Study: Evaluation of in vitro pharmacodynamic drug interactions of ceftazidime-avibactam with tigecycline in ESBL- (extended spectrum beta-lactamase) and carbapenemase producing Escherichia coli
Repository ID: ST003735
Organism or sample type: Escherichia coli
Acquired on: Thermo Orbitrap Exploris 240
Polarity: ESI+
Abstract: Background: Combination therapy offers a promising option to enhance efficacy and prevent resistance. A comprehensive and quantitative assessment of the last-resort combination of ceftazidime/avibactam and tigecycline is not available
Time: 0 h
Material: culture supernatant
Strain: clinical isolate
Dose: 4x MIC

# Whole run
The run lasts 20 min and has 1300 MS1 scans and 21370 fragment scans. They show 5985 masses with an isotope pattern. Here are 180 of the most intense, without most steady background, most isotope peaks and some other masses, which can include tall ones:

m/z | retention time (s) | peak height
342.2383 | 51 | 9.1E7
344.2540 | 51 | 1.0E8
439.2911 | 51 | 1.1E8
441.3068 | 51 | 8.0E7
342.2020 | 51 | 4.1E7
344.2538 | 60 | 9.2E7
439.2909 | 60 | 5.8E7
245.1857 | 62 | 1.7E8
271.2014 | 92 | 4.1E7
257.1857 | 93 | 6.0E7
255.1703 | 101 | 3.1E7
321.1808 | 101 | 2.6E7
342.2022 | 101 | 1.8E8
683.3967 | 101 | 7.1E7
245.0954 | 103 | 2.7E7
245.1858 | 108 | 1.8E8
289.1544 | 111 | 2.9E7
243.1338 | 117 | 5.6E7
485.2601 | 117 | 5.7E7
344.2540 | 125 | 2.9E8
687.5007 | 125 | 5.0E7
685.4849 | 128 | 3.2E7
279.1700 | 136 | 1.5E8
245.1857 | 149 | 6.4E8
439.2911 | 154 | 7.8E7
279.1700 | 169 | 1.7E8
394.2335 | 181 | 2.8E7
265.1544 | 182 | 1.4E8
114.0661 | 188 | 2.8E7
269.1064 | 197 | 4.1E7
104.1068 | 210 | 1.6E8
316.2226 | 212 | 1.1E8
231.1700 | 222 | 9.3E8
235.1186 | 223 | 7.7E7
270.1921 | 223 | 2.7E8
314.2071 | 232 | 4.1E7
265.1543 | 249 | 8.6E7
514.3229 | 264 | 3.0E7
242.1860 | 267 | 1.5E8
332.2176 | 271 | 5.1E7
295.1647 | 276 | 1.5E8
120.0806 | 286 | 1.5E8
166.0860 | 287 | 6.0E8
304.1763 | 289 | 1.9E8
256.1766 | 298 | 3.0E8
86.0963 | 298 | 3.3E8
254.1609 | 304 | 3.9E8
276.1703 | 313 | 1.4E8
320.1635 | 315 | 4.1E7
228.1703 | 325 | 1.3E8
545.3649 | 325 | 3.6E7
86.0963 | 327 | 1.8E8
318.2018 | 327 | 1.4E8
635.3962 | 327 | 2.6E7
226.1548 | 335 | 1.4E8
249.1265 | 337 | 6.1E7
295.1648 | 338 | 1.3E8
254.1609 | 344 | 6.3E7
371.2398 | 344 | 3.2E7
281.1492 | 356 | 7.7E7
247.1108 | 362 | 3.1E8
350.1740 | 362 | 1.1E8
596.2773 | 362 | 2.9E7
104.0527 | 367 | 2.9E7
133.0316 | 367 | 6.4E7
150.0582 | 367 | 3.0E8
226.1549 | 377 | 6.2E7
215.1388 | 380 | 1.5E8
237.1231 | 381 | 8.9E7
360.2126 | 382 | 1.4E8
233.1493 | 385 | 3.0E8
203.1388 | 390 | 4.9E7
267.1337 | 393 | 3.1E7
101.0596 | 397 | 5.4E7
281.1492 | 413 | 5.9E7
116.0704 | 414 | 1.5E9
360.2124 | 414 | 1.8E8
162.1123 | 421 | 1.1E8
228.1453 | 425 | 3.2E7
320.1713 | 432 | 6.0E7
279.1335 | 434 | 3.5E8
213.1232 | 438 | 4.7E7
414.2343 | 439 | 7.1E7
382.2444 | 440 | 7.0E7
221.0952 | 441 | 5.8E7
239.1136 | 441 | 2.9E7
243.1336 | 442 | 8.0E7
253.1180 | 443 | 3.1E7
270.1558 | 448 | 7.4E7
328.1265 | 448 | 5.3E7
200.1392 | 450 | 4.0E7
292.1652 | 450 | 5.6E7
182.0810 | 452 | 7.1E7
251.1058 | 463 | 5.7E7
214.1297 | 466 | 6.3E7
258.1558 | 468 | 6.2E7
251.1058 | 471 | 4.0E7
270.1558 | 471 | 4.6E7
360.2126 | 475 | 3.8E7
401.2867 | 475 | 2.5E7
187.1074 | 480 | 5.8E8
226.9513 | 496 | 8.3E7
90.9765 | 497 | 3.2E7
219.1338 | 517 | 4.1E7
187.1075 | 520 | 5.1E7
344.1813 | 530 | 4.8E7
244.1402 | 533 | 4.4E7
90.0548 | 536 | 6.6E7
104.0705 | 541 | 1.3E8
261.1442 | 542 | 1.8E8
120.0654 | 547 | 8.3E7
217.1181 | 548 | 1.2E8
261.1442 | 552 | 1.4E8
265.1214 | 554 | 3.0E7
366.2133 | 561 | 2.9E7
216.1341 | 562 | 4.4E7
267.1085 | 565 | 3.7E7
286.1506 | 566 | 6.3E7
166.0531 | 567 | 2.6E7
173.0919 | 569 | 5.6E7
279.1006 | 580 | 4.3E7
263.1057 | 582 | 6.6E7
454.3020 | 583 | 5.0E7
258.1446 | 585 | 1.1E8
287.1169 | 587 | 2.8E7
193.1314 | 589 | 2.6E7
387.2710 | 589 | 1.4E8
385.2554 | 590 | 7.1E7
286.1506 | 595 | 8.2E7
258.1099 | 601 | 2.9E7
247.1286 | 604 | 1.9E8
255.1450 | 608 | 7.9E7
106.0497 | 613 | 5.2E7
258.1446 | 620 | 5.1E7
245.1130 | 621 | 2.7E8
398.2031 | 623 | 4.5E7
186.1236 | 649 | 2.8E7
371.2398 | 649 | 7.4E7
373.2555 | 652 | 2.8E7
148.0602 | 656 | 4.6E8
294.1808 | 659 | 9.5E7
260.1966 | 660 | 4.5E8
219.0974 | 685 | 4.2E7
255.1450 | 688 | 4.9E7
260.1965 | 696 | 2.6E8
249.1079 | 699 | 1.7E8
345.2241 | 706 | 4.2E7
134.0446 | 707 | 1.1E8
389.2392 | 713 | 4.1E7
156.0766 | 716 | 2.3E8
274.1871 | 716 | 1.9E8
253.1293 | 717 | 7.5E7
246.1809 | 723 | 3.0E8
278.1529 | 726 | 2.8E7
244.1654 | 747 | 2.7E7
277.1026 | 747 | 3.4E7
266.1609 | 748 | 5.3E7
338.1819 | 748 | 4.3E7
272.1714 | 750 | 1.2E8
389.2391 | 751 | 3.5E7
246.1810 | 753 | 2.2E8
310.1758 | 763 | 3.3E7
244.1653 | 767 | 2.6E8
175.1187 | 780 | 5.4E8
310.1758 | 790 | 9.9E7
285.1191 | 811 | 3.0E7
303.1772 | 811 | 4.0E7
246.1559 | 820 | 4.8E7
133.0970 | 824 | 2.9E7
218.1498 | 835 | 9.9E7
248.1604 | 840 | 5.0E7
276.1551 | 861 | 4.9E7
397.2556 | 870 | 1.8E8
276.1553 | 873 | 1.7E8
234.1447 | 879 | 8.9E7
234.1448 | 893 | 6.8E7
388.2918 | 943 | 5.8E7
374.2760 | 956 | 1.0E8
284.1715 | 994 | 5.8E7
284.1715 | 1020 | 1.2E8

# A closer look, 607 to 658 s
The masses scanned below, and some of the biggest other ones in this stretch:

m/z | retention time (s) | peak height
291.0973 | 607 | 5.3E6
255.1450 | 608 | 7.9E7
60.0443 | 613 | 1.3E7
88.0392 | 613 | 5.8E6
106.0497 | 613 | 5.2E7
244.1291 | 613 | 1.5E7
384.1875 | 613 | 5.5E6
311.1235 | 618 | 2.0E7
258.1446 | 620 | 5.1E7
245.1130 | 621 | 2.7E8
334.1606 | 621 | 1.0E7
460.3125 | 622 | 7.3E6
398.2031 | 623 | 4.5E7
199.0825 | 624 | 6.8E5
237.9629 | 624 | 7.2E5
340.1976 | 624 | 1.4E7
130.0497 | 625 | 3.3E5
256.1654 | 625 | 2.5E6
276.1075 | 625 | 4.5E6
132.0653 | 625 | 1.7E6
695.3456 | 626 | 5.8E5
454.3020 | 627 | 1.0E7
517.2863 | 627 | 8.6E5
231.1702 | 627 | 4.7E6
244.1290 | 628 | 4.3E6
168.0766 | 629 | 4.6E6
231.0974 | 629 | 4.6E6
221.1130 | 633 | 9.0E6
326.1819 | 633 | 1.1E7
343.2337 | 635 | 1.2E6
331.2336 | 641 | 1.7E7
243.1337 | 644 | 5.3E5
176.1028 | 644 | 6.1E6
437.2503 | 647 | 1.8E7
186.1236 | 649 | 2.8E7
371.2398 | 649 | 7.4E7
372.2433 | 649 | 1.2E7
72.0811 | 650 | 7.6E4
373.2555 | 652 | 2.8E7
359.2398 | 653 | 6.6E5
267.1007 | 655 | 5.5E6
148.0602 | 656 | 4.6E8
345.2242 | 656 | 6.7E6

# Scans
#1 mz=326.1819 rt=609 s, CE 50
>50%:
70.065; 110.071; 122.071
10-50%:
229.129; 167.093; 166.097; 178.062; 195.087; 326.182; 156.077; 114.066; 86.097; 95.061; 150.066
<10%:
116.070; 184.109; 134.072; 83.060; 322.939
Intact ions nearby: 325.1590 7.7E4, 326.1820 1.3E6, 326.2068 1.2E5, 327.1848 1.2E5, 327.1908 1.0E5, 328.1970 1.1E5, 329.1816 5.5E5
C14H24N5O4+; most likely C14H23N5O4 as [M+H]+. No structure assigned. Likely class: Polypeptides.
Chance of each structure for C14H23N5O4 [M+H]+: CC(C)CC(NC(=O)C(Cc1cnc[nH]1)NC(=O)CN)C(=O)O (0.11); CCC(C)C(NC(=O)C(Cc1cnc[nH]1)NC(=O)CN)C(=O)O (0.07); something else (0.82)
Annotated peaks: 326.182 precursor; 229.129 C9H17N4O3+; 195.087 C8H11N4O2+; 184.109 C8H14N3O2+; 178.062 C8H8N3O2+; 167.093 C7H11N4O+; 166.097 C8H12N3O+; 156.077 C6H10N3O2+; 150.066 C7H8N3O+; 134.072 C7H8N3+; 122.071 C6H8N3+; 116.070 C5H10NO2+; 114.066 C4H8N3O+; 110.071 C5H8N3+; 95.061 C5H7N2+; 86.097 C5H12N+; 83.060 C4H7N2+; 70.065 C4H8N+

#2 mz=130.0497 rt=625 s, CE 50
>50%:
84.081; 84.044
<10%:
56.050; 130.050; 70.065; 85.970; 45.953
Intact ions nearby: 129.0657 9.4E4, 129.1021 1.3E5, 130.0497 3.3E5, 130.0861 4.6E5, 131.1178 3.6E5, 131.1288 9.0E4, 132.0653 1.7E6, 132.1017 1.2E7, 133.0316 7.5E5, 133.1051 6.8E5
The ion is C5H8NO3+. May be an in-source fragment. Some main peaks are unassigned, so the spectrum may be mixed. The spectrum may be mixed.

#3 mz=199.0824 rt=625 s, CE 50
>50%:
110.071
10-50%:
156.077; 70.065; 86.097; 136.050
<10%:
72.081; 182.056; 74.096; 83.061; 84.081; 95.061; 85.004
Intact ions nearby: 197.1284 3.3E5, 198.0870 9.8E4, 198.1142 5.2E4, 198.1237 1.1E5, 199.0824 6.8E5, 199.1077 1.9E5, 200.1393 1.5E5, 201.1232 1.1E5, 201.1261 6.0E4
Tentatively 2-(carbamoylamino)-3-(1H-imidazol-5-yl)propanoic acid, NC(=O)NC(Cc1cnc[nH]1)C(=O)O (C7H10N4O3, [M+H]+). Likely class: Carboxylic acids and derivatives.
Chance of each structure for C7H10N4O3 [M+H]+: 2-(carbamoylamino)-3-(1H-imidazol-5-yl)propanoic acid, NC(=O)NC(Cc1cnc[nH]1)C(=O)O (0.68); something else (0.32)
Annotated peaks: 182.056 C7H8N3O3+; 156.077 C6H10N3O2+; 136.050 C6H6N3O+; 110.071 C5H8N3+; 95.061 C5H7N2+; 85.004 C2HN2O2+; 84.081 C5H10N+; 83.061 C4H7N2+; 72.081 C4H10N+; 70.065 C4H8N+

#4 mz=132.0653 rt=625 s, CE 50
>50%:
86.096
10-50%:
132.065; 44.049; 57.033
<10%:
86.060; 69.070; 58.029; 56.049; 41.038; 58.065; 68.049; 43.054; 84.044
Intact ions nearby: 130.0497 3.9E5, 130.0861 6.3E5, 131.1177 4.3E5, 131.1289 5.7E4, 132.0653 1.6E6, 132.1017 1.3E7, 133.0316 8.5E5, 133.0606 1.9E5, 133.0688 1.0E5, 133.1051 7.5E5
The ion is C5H10NO3+. Some main peaks are unassigned, so the spectrum may be mixed. The spectrum may be mixed.

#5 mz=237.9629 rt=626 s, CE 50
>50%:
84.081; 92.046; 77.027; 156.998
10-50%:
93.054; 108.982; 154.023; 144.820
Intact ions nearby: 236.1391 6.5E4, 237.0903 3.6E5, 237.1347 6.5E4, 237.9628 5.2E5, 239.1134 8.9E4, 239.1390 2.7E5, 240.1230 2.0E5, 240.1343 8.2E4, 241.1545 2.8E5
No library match. No confident formula.

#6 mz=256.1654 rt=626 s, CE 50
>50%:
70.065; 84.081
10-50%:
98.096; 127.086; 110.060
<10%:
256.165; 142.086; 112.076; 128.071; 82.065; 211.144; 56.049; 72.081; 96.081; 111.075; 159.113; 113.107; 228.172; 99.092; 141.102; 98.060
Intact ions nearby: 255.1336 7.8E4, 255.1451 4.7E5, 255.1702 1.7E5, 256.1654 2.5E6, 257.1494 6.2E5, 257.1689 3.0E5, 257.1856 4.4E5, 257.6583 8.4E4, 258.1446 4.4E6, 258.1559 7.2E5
Best ion formula, uncertain: C12H22N3O3+.
Annotated peaks: 256.165 precursor; 211.144 C11H19N2O2+; 142.086 C7H12NO2+; 128.071 C6H10NO2+; 127.086 C6H11N2O+; 112.076 C6H10NO+; 110.060 C6H8NO+; 98.096 C6H12N+; 84.081 C5H10N+; 82.065 C5H8N+; 70.065 C4H8N+; 56.049 C3H6N+

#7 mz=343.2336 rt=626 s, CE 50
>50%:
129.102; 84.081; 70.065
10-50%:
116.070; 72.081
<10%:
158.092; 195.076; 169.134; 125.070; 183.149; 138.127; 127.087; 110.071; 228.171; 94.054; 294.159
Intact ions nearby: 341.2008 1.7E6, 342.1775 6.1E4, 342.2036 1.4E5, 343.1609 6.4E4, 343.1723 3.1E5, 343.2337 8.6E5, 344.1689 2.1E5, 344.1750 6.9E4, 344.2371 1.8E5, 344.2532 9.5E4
[M+H]+ of C16H30N4O4; a weak lead is Lys-Val-Pro, CC(C)C(NC(=O)C(N)CCCCN)C(=O)N1CCCC1C(=O)O or something close to it. Likely class: Carboxylic acids and derivatives.
Chance of each structure for C16H30N4O4 [M+H]+: Lys-Val-Pro, CC(C)C(NC(=O)C(N)CCCCN)C(=O)N1CCCC1C(=O)O (0.38); Val-Lys-Pro, CC(C)C(N)C(=O)NC(CCCCN)C(=O)N1CCCC1C(=O)O (0.03); something else (0.59)
Annotated peaks: 183.149 C10H19N2O+; 169.134 C9H17N2O+; 158.092 C6H12N3O2+; 138.127 C9H16N+; 129.102 C6H13N2O+; 127.087 C6H11N2O+; 125.070 C6H9N2O+; 116.070 C5H10NO2+; 110.071 C5H8N3+; 84.081 C5H10N+; 72.081 C4H10N+; 70.065 C4H8N+

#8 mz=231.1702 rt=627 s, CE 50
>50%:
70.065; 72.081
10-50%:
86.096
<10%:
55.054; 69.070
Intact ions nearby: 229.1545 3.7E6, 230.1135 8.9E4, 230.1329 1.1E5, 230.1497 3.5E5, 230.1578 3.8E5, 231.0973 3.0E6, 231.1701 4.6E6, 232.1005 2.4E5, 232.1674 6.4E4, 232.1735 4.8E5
[M+H]+ of C11H22N2O3; a weak lead is ValylIsoleucine, CCC(C)C(NC(=O)C(N)C(C)C)C(=O)O or something close to it. Likely class: Carboxylic acids and derivatives.
Annotated peaks: 86.096 C5H12N+; 72.081 C4H10N+; 70.065 C4H8N+; 69.070 C5H9+; 55.054 C4H7+

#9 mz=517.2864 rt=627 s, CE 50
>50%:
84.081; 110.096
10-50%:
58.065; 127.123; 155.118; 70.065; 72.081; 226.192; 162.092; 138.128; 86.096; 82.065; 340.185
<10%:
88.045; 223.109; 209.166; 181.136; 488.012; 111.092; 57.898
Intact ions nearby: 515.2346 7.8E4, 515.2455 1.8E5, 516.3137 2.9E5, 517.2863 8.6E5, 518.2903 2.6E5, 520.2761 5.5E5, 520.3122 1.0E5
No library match. No confident formula. Low-mass fragments fit 155.118 C8H15N2O+, 138.128 C9H16N+, 127.123 C7H15N2+, 110.096 C7H12N+, 86.096 C5H12N+, 84.081 C5H10N+, 82.065 C5H8N+, 72.081 C4H10N+, 70.065 C4H8N+, 58.065 C3H8N+. Possible markers: 84.081 (lysine or pipecolate immonium), 70.065 (proline immonium).

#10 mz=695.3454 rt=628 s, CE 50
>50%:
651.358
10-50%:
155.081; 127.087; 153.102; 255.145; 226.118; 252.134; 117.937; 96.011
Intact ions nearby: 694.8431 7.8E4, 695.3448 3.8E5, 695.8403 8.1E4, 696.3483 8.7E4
Best ion formula, uncertain: C28H51N6O14+. Another ion of the same compound would help confirm this.
Annotated peaks: 255.145 C11H19N4O3+; 252.134 C12H18N3O3+; 155.081 C7H11N2O2+; 153.102 C8H13N2O+; 127.087 C6H11N2O+

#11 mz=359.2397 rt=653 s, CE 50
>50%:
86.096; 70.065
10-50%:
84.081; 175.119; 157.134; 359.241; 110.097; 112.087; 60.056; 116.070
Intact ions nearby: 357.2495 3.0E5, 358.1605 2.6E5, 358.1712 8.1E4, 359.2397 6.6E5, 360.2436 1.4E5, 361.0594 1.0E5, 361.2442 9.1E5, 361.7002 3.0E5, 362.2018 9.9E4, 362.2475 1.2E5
C15H31N6O4+; most likely C15H30N6O4 as [M+H]+. No structure assigned. Likely class: Polypeptides.
Chance of each structure for C15H30N6O4 [M+H]+: alanylleucylarginine, CC(C)CC(NC(=O)C(C)N)C(=O)NC(CCCN=C(N)N)C(=O)O (0.07); alanylisoleucylarginine, CCC(C)C(NC(=O)C(C)N)C(=O)NC(CCCN=C(N)N)C(=O)O (0.04); something else (0.89)
Annotated peaks: 359.241 precursor; 175.119 C6H15N4O2+; 157.134 C8H17N2O+; 116.070 C5H10NO2+; 112.087 C5H10N3+; 110.097 C7H12N+; 86.096 C5H12N+; 84.081 C5H10N+; 70.065 C4H8N+

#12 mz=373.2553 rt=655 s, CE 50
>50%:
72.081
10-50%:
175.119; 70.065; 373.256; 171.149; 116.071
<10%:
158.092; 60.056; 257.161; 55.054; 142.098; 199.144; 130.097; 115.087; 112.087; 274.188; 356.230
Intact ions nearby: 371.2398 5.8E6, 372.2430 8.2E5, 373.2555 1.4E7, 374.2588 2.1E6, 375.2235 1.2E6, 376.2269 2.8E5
[M+H]+ of C16H32N6O4; a weak lead is Val-Val-Arg, CC(C)C(N)C(=O)NC(C(=O)NC(CCCN=C(N)N)C(=O)O)C(C)C or something close to it. Likely class: Polypeptides.
Annotated peaks: 373.256 precursor; 257.161 C11H21N4O3+; 199.144 C10H19N2O2+; 175.119 C6H15N4O2+; 171.149 C9H19N2O+; 158.092 C6H12N3O2+; 142.098 C6H12N3O+; 130.097 C5H12N3O+; 116.071 C5H10NO2+; 115.087 C5H11N2O+; 72.081 C4H10N+; 70.065 C4H8N+; 55.054 C4H7+

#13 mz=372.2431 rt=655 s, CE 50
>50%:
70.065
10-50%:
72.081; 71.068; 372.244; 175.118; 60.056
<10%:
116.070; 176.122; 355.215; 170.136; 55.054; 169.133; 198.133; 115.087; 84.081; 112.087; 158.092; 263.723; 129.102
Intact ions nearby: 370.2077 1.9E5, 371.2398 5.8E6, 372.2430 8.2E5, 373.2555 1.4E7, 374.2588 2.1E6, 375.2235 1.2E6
[M+H]+ of C16H30N6O4; a weak lead is prolylvalylarginine, CC(C)C(NC(=O)C1CCCN1)C(=O)NC(CCCN=C(N)N)C(=O)O or something close to it. Likely class: Polypeptides. The selected precursor is its M+1 isotope peak.

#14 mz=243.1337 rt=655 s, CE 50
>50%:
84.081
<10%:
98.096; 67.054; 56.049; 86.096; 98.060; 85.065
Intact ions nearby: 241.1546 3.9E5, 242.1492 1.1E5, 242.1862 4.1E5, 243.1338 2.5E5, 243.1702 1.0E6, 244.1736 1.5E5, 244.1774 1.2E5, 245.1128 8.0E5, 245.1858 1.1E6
C11H19N2O4+; most likely C11H18N2O4 as [M+H]+. No structure assigned. Likely class: Carboxylic acids and derivatives. The spectrum may be mixed.
Chance of each structure for C11H18N2O4 [M+H]+: 2-amino-6-[(2S)-2-aminopent-4-ynoyl]oxyhexanoic acid, C#CCC(N)C(=O)OCCCCC(N)C(=O)O (0.05); C#CCOC(=O)N(C)CCCCC(N)C(=O)O (in silico) (0.04); 2-amino-6-(but-3-ynoxycarbonylamino)hexanoic acid, C#CCCOC(=O)NCCCCC(N)C(=O)O (0.04); C#CCOCC(=O)NCCCCC(N)C(=O)O (in silico) (0.03); something else (0.84)
Annotated peaks: 98.096 C6H12N+; 84.081 C5H10N+; 67.054 C5H7+

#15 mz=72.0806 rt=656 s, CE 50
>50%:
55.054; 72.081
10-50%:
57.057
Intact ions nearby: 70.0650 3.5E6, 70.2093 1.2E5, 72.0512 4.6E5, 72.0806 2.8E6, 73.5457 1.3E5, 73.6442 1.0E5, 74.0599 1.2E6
Comes out with scan 12, whose fragments include this mass, so it may be a piece broken off in the ion source. From this scan alone: The ion is C4H10N+. May be an in-source fragment.
Annotated peaks: 72.081 precursor; 55.054 C4H7+

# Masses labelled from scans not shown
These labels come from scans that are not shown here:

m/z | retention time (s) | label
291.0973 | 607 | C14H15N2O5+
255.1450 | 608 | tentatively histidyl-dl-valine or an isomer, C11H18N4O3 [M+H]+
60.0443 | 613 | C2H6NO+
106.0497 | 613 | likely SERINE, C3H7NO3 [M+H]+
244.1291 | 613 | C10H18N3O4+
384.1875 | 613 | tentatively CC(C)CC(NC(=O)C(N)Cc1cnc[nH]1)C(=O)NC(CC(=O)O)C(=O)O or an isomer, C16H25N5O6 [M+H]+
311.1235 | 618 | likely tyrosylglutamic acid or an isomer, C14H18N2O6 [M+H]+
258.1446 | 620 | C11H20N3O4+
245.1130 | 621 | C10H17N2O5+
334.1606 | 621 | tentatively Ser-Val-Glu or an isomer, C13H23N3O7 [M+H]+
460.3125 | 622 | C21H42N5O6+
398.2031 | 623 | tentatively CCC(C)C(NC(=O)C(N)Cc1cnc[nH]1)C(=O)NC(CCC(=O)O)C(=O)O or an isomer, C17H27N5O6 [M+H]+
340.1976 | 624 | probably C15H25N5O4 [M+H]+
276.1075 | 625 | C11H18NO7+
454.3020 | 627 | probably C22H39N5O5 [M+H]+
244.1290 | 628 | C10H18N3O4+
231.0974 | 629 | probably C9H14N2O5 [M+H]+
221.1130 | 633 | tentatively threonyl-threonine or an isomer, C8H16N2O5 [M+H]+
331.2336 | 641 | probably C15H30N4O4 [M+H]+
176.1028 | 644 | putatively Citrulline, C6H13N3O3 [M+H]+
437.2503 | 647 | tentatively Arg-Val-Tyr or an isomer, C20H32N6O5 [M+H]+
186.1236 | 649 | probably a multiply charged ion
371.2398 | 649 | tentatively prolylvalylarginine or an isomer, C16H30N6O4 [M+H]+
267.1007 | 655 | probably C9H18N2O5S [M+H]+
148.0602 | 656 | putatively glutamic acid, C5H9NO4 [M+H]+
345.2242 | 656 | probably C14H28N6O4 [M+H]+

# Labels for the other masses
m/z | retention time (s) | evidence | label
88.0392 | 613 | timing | probably [M+H-H2O]+ of the molecule that gives 106.0497 (likely SERINE)
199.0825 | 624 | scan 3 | tentatively 2-(carbamoylamino)-3-(1H-imidazol-5-yl)propanoic acid, C7H10N4O3 [M+H]+
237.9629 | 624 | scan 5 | no label
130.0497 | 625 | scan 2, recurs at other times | probably C5H8NO3+ (the spectrum may be mixed) (perhaps background, or a peak's tail)
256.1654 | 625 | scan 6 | tentatively C12H22N3O3+
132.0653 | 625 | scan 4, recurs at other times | probably C5H10NO3+ (the spectrum may be mixed) (perhaps background, or a peak's tail)
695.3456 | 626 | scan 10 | tentatively C28H51N6O14+
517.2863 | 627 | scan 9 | no label
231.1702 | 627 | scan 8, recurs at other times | tentatively ValylIsoleucine or an isomer, C11H22N2O3 [M+H]+ (perhaps background, or a peak's tail)
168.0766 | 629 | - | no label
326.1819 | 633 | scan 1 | probably C14H23N5O4 [M+H]+
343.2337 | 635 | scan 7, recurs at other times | tentatively Lys-Val-Pro or an isomer, C16H30N4O4 [M+H]+ (perhaps background, or a peak's tail)
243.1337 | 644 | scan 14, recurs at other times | probably C11H18N2O4 [M+H]+ (the spectrum may be mixed) (perhaps background, or a peak's tail)
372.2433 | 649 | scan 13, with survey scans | probably an isotope peak of 371.2398
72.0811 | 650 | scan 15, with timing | C4H10N+, probably an in-source fragment of the molecule that gives 373.2555 (tentatively Val-Val-Arg or an isomer)
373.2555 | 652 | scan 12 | tentatively Val-Val-Arg or an isomer, C16H32N6O4 [M+H]+
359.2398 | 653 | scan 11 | probably C15H30N6O4 [M+H]+

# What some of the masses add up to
- At 613 s, 2 masses probably come from one molecule, likely SERINE (C3H7NO3): 106.0497 [M+H]+ and 88.0392 [M+H-H2O]+.
- At 652 s, 2 masses probably come from one molecule, tentatively Val-Val-Arg or an isomer (C16H32N6O4): 373.2555 [M+H]+ and 72.0811 fragment.